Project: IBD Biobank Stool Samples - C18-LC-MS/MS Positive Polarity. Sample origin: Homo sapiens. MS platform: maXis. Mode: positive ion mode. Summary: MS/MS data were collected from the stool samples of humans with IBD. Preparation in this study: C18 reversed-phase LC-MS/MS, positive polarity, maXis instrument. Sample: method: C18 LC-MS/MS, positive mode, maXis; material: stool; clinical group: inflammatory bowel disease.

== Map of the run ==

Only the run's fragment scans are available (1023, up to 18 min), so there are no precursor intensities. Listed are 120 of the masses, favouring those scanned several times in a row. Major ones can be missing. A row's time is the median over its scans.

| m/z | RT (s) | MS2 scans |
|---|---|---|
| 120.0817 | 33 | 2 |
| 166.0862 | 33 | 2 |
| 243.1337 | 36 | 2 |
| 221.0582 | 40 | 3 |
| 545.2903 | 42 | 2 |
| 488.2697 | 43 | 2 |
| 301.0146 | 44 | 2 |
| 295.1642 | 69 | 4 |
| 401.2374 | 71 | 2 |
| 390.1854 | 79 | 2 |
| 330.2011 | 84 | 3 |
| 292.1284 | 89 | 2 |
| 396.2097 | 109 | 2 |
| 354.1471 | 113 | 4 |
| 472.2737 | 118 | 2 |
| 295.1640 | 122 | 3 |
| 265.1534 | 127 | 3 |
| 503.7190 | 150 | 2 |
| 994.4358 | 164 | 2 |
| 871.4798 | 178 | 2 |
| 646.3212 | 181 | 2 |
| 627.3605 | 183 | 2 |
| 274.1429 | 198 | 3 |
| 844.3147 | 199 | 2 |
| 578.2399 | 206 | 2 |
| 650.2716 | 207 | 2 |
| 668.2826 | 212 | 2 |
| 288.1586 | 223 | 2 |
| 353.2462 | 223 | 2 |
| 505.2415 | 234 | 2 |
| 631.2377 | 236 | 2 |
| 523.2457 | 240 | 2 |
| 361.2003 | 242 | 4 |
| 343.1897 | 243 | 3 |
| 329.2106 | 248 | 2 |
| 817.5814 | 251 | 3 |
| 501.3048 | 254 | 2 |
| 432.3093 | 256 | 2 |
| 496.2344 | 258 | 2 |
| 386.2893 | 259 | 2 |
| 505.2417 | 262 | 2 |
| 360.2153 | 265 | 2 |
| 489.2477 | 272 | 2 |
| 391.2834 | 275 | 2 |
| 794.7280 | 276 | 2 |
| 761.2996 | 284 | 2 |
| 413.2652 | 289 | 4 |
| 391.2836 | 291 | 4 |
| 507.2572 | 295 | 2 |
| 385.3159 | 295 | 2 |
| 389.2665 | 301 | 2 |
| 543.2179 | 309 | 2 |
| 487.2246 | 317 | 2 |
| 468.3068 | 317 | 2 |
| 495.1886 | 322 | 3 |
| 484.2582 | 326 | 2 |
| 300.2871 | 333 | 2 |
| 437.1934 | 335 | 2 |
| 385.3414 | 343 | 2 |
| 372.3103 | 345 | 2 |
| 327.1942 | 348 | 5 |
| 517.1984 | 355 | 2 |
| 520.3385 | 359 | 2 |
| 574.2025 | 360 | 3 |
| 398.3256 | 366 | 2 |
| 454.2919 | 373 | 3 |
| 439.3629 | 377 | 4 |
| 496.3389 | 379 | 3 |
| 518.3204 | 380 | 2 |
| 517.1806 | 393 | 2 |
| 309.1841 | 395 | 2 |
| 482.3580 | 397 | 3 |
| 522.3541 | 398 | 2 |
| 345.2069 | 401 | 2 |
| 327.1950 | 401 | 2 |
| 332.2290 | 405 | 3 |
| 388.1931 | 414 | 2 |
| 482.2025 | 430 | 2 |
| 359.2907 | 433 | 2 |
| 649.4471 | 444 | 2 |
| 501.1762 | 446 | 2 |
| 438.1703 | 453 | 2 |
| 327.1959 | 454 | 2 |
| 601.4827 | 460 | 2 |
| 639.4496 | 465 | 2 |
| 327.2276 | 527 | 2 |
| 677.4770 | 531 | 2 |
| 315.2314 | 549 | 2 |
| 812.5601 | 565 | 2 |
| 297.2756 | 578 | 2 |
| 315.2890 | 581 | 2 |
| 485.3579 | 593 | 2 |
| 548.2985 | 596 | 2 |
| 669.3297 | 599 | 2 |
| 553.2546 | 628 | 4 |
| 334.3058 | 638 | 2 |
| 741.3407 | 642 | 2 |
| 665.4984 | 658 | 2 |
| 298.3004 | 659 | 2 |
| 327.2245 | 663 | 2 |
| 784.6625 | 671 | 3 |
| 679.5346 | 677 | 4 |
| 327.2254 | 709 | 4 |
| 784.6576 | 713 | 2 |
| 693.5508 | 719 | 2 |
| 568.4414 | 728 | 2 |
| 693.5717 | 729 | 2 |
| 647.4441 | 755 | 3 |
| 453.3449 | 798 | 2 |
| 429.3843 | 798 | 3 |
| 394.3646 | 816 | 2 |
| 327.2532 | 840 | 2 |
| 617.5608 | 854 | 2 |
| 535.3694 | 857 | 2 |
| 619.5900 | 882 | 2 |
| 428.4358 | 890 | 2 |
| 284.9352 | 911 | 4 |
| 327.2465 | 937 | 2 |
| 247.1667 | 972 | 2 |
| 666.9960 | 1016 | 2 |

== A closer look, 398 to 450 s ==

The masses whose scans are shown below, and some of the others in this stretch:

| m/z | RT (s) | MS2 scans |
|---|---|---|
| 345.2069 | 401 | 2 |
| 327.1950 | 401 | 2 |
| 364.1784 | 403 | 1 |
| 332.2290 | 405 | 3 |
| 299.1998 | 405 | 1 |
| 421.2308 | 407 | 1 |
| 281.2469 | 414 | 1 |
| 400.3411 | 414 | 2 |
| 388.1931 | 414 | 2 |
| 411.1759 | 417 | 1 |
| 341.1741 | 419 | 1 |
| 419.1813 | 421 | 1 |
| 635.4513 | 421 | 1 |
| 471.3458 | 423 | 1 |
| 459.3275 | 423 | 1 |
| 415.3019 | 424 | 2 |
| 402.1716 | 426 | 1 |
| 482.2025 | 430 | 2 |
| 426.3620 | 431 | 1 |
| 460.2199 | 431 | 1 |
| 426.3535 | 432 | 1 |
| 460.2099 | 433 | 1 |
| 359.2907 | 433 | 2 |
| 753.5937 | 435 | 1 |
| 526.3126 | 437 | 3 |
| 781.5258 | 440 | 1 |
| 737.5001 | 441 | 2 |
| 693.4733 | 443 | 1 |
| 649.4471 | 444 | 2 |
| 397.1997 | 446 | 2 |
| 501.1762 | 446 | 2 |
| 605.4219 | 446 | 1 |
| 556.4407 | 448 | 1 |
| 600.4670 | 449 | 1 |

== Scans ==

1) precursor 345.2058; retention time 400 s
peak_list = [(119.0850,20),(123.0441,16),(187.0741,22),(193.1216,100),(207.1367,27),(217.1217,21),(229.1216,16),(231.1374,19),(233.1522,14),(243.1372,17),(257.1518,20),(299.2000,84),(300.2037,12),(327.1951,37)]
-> Tentative: 11-Nor-9-carboxy-.DELTA.9-THC (C21H28O4, [M+H]+), C(CC)CCc1cc(O)c2c(c1)OC(C)(C)C1CCC(C(=O)O)=CC21, or a close isomer.
Assigned peaks:
  119.0850 = C9H11+
  123.0441 = C7H7O2+
  187.0741 = C12H11O2+ loss of C9H18O2
  193.1216 = C12H17O2+ loss of C9H12O2
  217.1217 = C14H17O2+ loss of C7H12O2
  229.1216 = C15H17O2+ loss of C6H12O2
  231.1374 = C15H19O2+ loss of C6H10O2
  257.1518 = C17H21O2+ loss of C4H8O2
  299.2000 = C20H27O2+ loss of CH2O2
  327.1951 = C21H27O3+ loss of H2O

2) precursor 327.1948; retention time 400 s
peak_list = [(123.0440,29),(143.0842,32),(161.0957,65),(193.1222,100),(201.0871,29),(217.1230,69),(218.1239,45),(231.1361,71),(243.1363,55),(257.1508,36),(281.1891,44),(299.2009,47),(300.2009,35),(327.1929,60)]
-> Comes out with scan 1, and together they fit one molecule, C21H28O4, as [M+H]+ there and [M+H-H2O]+ here. So this ion is probably C21H27O3+.
Assigned peaks:
  123.0440 = C7H7O2+
  143.0842 = C11H11+ loss of C10H16O3
  161.0957 = C11H13O+ loss of C10H14O2
  193.1222 = C12H17O2+ loss of C9H10O
  231.1361 = C15H19O2+ loss of C6H8O
  243.1363 = C16H19O2+ loss of C5H8O
  257.1508 = C17H21O2+ loss of C4H6O
  281.1891 = C20H25O+ loss of CH2O2
  299.2009 = C20H27O2+ loss of CO
  327.1929 = precursor

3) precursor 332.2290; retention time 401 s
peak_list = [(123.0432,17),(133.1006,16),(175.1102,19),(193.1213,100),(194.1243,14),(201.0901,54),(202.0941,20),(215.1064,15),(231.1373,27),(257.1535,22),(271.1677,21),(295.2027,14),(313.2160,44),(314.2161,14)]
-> Mass differences fit H2O to 314.2161. Low-mass fragments fit 133.1006 C10H13+. No formula scored well. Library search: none.

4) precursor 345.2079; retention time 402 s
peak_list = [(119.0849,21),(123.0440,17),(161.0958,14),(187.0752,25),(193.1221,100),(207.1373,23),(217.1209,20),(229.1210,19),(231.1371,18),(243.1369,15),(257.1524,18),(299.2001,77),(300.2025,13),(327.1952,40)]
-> Level 3: C21H28O4 | [M+H]+ | 11-Nor-9-carboxy-.DELTA.9-THC or isomer | O=C(O)C1=CC2c3c(O)cc(CCCCC)cc3OC(C)(C)C2CC1.
Assigned peaks:
  119.0849 = C9H11+
  123.0440 = C7H7O2+
  161.0958 = C11H13O+ loss of C10H16O3
  187.0752 = C12H11O2+ loss of C9H18O2
  193.1221 = C12H17O2+ loss of C9H12O2
  217.1209 = C14H17O2+ loss of C7H12O2
  229.1210 = C15H17O2+ loss of C6H12O2
  231.1371 = C15H19O2+ loss of C6H10O2
  257.1524 = C17H21O2+ loss of C4H8O2
  299.2001 = C20H27O2+ loss of CH2O2
  327.1952 = C21H27O3+ loss of H2O

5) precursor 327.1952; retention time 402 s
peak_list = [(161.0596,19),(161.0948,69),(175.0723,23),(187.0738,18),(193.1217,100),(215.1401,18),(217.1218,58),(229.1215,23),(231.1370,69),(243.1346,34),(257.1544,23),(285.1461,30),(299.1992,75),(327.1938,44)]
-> Appears at about the same time as scan 1, and the two masses fit one molecule, C21H28O4, as [M+H]+ there and [M+H-H2O]+ here. Tentatively 11-Nor-9-carboxy-.DELTA.9-THC, CCCCCc1cc(O)c2c(c1)OC(C)(C)C1CCC(C(=O)O)=CC21 (C21H28O4, [M+H-H2O]+). (p = 0.69).
Chance of each structure:
  0.69 11-Nor-9-carboxy-.DELTA.9-THC, CCCCCc1cc(O)c2c(c1)OC(C)(C)C1CCC(C(=O)O)=CC21 as [M+H-H2O]+
  0.10 CCCCCc1cc(O)c2c(c1)OC(=O)C13CCC(C=C21)C3(C)C as [M+H]+
  0.04 C=C(C)C1CCC(C(=O)O)=CC1c1c(O)cc(CCCCC)cc1O as [M+H-H2O]+
  0.17 other
Assigned peaks:
  161.0596 = C10H9O2+ loss of C11H18O
  161.0948 = C11H13O+ loss of C10H14O2
  187.0738 = C12H11O2+ loss of C9H16O
  193.1217 = C12H17O2+ loss of C9H10O
  217.1218 = C14H17O2+ loss of C7H10O
  229.1215 = C15H17O2+ loss of C6H10O
  231.1370 = C15H19O2+ loss of C6H8O
  285.1461 = C18H21O3+ loss of C3H6
  299.1992 = C20H27O2+ loss of CO
  327.1938 = precursor

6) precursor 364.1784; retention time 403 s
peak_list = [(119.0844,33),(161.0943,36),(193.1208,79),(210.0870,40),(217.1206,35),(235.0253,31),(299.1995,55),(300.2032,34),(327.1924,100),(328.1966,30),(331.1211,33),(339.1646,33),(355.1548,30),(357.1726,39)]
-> Low-mass fragments fit 119.0844 C9H11+. Tentative formulas, best first: C19H27ClN3O2+ 0.15. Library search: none.

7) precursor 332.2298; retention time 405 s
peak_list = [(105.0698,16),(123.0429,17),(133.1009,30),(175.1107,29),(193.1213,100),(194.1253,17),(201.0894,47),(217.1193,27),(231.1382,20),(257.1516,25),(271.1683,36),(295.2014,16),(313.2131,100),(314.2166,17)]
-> Low-mass fragments fit 133.1009 C10H13+, 105.0698 C8H9+. No formula scored well. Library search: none.

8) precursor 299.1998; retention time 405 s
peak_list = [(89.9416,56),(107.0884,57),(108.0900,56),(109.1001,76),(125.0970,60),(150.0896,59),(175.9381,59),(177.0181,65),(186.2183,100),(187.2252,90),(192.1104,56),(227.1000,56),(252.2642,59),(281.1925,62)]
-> Best ion formula, uncertain: C20H27O2+. Much of the strong signal is not assigned to this ion.

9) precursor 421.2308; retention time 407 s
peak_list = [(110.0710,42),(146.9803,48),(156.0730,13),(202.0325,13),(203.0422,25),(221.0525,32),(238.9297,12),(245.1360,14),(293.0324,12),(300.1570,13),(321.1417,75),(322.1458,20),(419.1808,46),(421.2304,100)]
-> Tentatively Tri(butoxyethyl)phosphate, CCCCOCCOP(=O)(OCCOCCCC)OCCOCCCC (C18H39O7P, [M+Na]+).

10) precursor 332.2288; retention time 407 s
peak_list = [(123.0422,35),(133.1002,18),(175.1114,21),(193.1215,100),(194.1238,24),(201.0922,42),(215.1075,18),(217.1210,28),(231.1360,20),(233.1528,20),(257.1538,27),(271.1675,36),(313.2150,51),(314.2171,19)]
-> Low-mass fragments fit 133.1002 C10H13+. No formula scored well. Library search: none.

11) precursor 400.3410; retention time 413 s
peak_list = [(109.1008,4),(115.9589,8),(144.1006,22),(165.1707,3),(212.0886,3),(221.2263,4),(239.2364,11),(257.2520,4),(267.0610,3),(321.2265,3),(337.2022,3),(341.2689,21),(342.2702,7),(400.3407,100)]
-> Ion formula C23H46NO4+; adduct and structure open. (p = 1.00). Likely class: Fatty Acyls.
Assigned peaks:
  109.1008 = C8H13+
  144.1006 = C7H14NO2+
  221.2263 = C16H29+ loss of C7H17NO4
  239.2364 = C16H31O+ loss of C7H15NO3
  341.2689 = C20H37O4+ loss of C3H9N
  400.3407 = precursor

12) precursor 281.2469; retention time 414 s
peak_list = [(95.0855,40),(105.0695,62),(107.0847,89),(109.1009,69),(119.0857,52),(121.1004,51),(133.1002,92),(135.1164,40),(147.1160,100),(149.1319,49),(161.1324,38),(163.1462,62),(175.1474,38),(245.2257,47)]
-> Ion formula C18H33O2+; adduct and structure open. (p = 1.00).
Assigned peaks:
  95.0855 = C7H11+ loss of C11H22O2
  105.0695 = C8H9+
  107.0847 = C8H11+ loss of C10H22O2
  109.1009 = C8H13+ loss of C10H20O2
  119.0857 = C9H11+
  121.1004 = C9H13+ loss of C9H20O2
  133.1002 = C10H13+
  135.1164 = C10H15+ loss of C8H18O2
  147.1160 = C11H15+
  149.1319 = C11H17+ loss of C7H16O2
  163.1462 = C12H19+ loss of C6H14O2
  245.2257 = C18H29+ loss of 2 H2O

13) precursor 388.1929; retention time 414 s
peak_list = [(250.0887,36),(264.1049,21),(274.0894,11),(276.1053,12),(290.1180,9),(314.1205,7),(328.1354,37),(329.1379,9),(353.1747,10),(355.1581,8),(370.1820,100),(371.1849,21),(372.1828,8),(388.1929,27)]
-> Best ion formula, uncertain: C22H30NO3S+. (p = 0.64).
Assigned peaks:
  250.0887 = C13H16NO2S+ loss of C9H14O
  264.1049 = C14H18NO2S+ loss of C8H12O
  274.0894 = C15H16NO2S+ loss of C7H14O
  276.1053 = C15H18NO2S+ loss of C7H12O
  290.1180 = C16H20NO2S+ loss of C6H10O
  314.1205 = C18H20NO2S+ loss of C4H10O
  328.1354 = C19H22NO2S+ loss of C3H8O
  370.1820 = C22H28NO2S+ loss of H2O
  388.1929 = precursor

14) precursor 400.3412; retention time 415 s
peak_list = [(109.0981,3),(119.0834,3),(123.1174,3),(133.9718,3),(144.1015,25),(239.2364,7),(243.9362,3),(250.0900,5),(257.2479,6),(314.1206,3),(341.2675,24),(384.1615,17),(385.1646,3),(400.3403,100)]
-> Ion formula C23H46NO4+; adduct and structure open. (p = 1.00).
Assigned peaks:
  123.1174 = C9H15+
  144.1015 = C7H14NO2+
  239.2364 = C16H31O+ loss of C7H15NO3
  257.2479 = C16H33O2+ loss of C7H13NO2
  341.2675 = C20H37O4+ loss of C3H9N
  400.3403 = precursor

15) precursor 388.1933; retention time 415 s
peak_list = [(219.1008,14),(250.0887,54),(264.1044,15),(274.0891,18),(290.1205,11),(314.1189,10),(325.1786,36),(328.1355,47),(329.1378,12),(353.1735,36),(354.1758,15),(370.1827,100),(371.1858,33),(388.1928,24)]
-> Best ion formula, uncertain: C22H30NO3S+. (p = 0.64).
Assigned peaks:
  219.1008 = C13H15O3+ loss of C9H15NS
  250.0887 = C13H16NO2S+ loss of C9H14O
  264.1044 = C14H18NO2S+ loss of C8H12O
  274.0891 = C15H16NO2S+ loss of C7H14O
  290.1205 = C16H20NO2S+ loss of C6H10O
  314.1189 = C18H20NO2S+ loss of C4H10O
  325.1786 = C21H25O3+ loss of CH5NS
  328.1355 = C19H22NO2S+ loss of C3H8O
  370.1827 = C22H28NO2S+ loss of H2O
  388.1928 = precursor

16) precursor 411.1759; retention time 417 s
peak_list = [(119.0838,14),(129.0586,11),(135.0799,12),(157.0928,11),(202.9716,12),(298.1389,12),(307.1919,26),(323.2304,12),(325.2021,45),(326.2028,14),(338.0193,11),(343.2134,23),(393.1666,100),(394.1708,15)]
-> No formula scored well. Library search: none.

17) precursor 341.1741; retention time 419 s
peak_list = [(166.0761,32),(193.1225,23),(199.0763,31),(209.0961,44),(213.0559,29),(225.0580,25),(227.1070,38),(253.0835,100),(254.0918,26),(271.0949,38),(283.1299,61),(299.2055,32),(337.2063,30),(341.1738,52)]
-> Likely formula C21H24O4 ([M+H]+, ion C21H25O4+). (p = 0.72).
Assigned peaks:
  166.0761 = C13H10+•
  193.1225 = C12H17O2+ loss of C9H8O2
  209.0961 = C15H13O+ loss of C6H12O3
  227.1070 = C15H15O2+ loss of C6H10O2
  253.0835 = C16H13O3+ loss of C5H12O
  254.0918 = C16H14O3+•
  271.0949 = C16H15O4+ loss of C5H10
  283.1299 = C18H19O3+ loss of C3H6O
  341.1738 = precursor

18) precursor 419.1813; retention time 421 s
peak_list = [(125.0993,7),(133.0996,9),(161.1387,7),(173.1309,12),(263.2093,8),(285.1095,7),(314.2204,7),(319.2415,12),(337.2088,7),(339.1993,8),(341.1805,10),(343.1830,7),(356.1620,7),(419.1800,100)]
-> Best ion formula, uncertain: C24H28NaO5+. This ion alone may not settle the call.

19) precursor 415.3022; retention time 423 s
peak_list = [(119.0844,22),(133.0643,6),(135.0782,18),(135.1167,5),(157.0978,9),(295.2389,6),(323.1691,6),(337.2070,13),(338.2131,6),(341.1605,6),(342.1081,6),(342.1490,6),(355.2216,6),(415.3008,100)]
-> Low-mass fragments fit 135.1167 C10H15+, 119.0844 C9H11+. No formula scored well. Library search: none.

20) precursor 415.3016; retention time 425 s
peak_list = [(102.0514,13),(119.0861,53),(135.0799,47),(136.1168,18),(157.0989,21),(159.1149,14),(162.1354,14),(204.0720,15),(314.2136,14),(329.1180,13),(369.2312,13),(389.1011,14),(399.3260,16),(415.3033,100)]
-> Low-mass fragments fit 119.0861 C9H11+. No formula scored well. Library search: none.

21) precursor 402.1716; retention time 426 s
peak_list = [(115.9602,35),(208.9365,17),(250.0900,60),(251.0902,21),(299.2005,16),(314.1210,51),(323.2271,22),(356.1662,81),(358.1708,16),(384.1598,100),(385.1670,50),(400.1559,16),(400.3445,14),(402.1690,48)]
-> Mass differences fit H2O to 384.1598, CH2O2 to 356.1662. No formula scored well. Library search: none.

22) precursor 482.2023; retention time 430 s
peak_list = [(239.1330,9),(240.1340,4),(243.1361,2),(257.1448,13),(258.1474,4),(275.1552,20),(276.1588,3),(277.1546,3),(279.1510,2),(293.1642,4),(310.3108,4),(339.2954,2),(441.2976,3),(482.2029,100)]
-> No formula scored well. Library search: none.

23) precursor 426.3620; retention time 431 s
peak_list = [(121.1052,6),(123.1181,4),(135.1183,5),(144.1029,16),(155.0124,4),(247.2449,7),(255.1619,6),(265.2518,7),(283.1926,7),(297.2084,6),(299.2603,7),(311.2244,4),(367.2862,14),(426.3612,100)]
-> Mass differences fit C3H9N to 367.2862. No formula scored well. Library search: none.

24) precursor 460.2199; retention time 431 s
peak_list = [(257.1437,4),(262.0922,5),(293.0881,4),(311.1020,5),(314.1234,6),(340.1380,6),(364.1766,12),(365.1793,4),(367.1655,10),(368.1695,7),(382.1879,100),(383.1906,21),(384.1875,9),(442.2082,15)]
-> Mass differences fit H2O to 442.2082. Tentative formulas, best first: C25H31N3NaO4+ 0.12. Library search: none.

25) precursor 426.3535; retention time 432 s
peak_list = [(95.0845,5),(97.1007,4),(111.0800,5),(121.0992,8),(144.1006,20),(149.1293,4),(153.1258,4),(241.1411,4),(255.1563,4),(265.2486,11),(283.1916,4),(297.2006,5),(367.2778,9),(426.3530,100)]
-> Mass differences fit C3H9N to 367.2778. Low-mass fragments fit 97.1007 C7H13+, 95.0845 C7H11+. No formula scored well. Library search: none.

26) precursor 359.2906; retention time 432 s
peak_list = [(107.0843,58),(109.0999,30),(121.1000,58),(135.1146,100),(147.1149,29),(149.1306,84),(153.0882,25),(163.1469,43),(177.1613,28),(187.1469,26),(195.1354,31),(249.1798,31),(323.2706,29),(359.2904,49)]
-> Ion formula C24H39O2+; adduct and structure open. (p = 1.00).
Assigned peaks:
  107.0843 = C8H11+
  109.0999 = C8H13+
  121.1000 = C9H13+
  147.1149 = C11H15+
  149.1306 = C11H17+
  163.1469 = C12H19+ loss of C12H20O2
  187.1469 = C14H19+ loss of C10H20O2
  195.1354 = C12H19O2+ loss of C12H20
  323.2706 = C24H35+ loss of 2 H2O
  359.2904 = precursor

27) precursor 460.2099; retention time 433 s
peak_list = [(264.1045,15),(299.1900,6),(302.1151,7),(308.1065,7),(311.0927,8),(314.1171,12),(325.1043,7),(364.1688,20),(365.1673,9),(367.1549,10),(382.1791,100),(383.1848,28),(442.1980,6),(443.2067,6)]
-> Tentative formulas, best first: C20H34N3O7S+ 0.15. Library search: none.

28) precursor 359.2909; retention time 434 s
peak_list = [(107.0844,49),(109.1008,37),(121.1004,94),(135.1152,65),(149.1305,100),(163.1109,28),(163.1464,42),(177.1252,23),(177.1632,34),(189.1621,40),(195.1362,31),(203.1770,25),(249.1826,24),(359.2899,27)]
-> [M+H-H2O]+ of C24H40O3; a weak lead is Lithocholic acid, CC(CCC(=O)O)C1CCC2C3CCC4CC(O)CCC4(C)C3CCC12C or something close to it. (p = 0.53).
Chance of each structure for C24H40O3 [M+H-H2O]+:
  0.38 Lithocholic acid, CC(CCC(=O)O)C1CCC2C3CCC4CC(O)CCC4(C)C3CCC12C
  0.04 CC(CCC(=O)O)C1CCC2C3CCC4CCCC(O)C4(C)C3CCC12C
  0.03 CC(CCC1CCC2C3CCC4CC(O)CCC4(C)C3CCC12C)C(=O)O
  0.55 other
Assigned peaks:
  107.0844 = C8H11+
  109.1008 = C8H13+
  121.1004 = C9H13+
  135.1152 = C10H15+
  149.1305 = C11H17+
  163.1109 = C11H15O+ loss of C13H24O
  163.1464 = C12H19+ loss of C12H20O2
  177.1252 = C12H17O+ loss of C12H22O
  177.1632 = C13H21+ loss of C11H18O2
  189.1621 = C14H21+ loss of C10H18O2
  195.1362 = C12H19O2+ loss of C12H20
  203.1770 = C15H23+ loss of C9H16O2
  249.1826 = C16H25O2+ loss of C8H14
  359.2899 = precursor

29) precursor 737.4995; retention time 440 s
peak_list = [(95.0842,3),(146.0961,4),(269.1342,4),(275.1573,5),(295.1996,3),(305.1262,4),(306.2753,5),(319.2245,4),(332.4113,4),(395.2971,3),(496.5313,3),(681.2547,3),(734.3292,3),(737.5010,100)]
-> Best ion formula, uncertain: C36H74NaO13+. This ion alone may not settle the call.

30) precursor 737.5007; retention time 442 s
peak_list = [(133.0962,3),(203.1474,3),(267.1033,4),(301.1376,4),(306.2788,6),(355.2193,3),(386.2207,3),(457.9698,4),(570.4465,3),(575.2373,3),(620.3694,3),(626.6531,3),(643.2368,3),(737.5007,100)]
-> Best ion formula, uncertain: C36H74NaO13+. This ion alone may not settle the call.

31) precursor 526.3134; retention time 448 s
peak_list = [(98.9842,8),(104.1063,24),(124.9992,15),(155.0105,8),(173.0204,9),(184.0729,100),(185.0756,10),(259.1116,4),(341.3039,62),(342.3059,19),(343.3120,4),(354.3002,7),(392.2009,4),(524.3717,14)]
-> A weak lead: LPS 18:0, C24H48NO9P, [M+H]+. (p = 0.56).
Assigned peaks:
  98.9842 = H4O4P+
  104.1063 = C5H14NO+
  124.9992 = C2H6O4P+
  155.0105 = C3H8O5P+
  173.0204 = C3H10O6P+
  184.0729 = C5H15NO4P+
  259.1116 = C19H15O+
  341.3039 = C21H41O3+ loss of C3H8NO6P
  354.3002 = C21H40NO3+ loss of C3H9O6P
  392.2009 = C14H35NO9P+ loss of C10H14

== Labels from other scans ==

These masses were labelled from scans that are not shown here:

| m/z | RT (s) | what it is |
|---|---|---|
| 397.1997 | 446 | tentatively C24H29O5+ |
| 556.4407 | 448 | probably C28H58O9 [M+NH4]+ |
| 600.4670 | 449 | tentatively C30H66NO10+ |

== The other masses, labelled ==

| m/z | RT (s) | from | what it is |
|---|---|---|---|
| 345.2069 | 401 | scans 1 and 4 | tentatively 11-Nor-9-carboxy-.DELTA.9-THC or an isomer, C21H28O4 [M+H]+ |
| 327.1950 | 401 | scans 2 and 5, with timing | probably [M+H-H2O]+ of the molecule that gives 345.2069 (tentatively 11-Nor-9-carboxy-.DELTA.9-THC or an isomer) |
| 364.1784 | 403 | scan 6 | unknown |
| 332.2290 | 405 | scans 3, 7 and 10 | unknown |
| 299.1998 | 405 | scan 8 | tentatively C20H27O2+ (the spectrum may be mixed) |
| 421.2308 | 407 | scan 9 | tentatively Tri(butoxyethyl)phosphate, C18H39O7P [M+Na]+, usually a lab contaminant |
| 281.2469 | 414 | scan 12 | C18H33O2+ |
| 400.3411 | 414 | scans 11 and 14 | C23H46NO4+ |
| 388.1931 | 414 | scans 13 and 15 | tentatively C22H30NO3S+ |
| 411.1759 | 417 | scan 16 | unknown |
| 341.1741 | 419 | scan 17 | probably C21H24O4 [M+H]+ |
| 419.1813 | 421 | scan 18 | tentatively C24H28NaO5+ |
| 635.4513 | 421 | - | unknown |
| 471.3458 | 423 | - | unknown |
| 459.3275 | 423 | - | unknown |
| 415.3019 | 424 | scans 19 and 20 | unknown |
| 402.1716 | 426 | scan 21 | unknown |
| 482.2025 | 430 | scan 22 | unknown |
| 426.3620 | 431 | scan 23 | unknown |
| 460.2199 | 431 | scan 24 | unknown |
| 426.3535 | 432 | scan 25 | unknown |
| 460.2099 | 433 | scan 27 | unknown |
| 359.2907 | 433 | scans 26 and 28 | tentatively Lithocholic acid or an isomer, C24H40O3 [M+H-H2O]+ |
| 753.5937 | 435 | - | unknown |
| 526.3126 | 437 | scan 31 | tentatively LPS 18:0, C24H48NO9P [M+H]+ |
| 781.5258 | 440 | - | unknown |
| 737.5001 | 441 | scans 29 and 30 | tentatively C36H74NaO13+ |
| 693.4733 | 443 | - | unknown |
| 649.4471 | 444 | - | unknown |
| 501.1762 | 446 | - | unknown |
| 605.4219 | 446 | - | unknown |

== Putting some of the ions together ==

- At 401 s, 2 masses probably come from one molecule, tentatively 11-Nor-9-carboxy-.DELTA.9-THC or an isomer (C21H28O4): 345.2069 [M+H]+ and 327.1950 [M+H-H2O]+.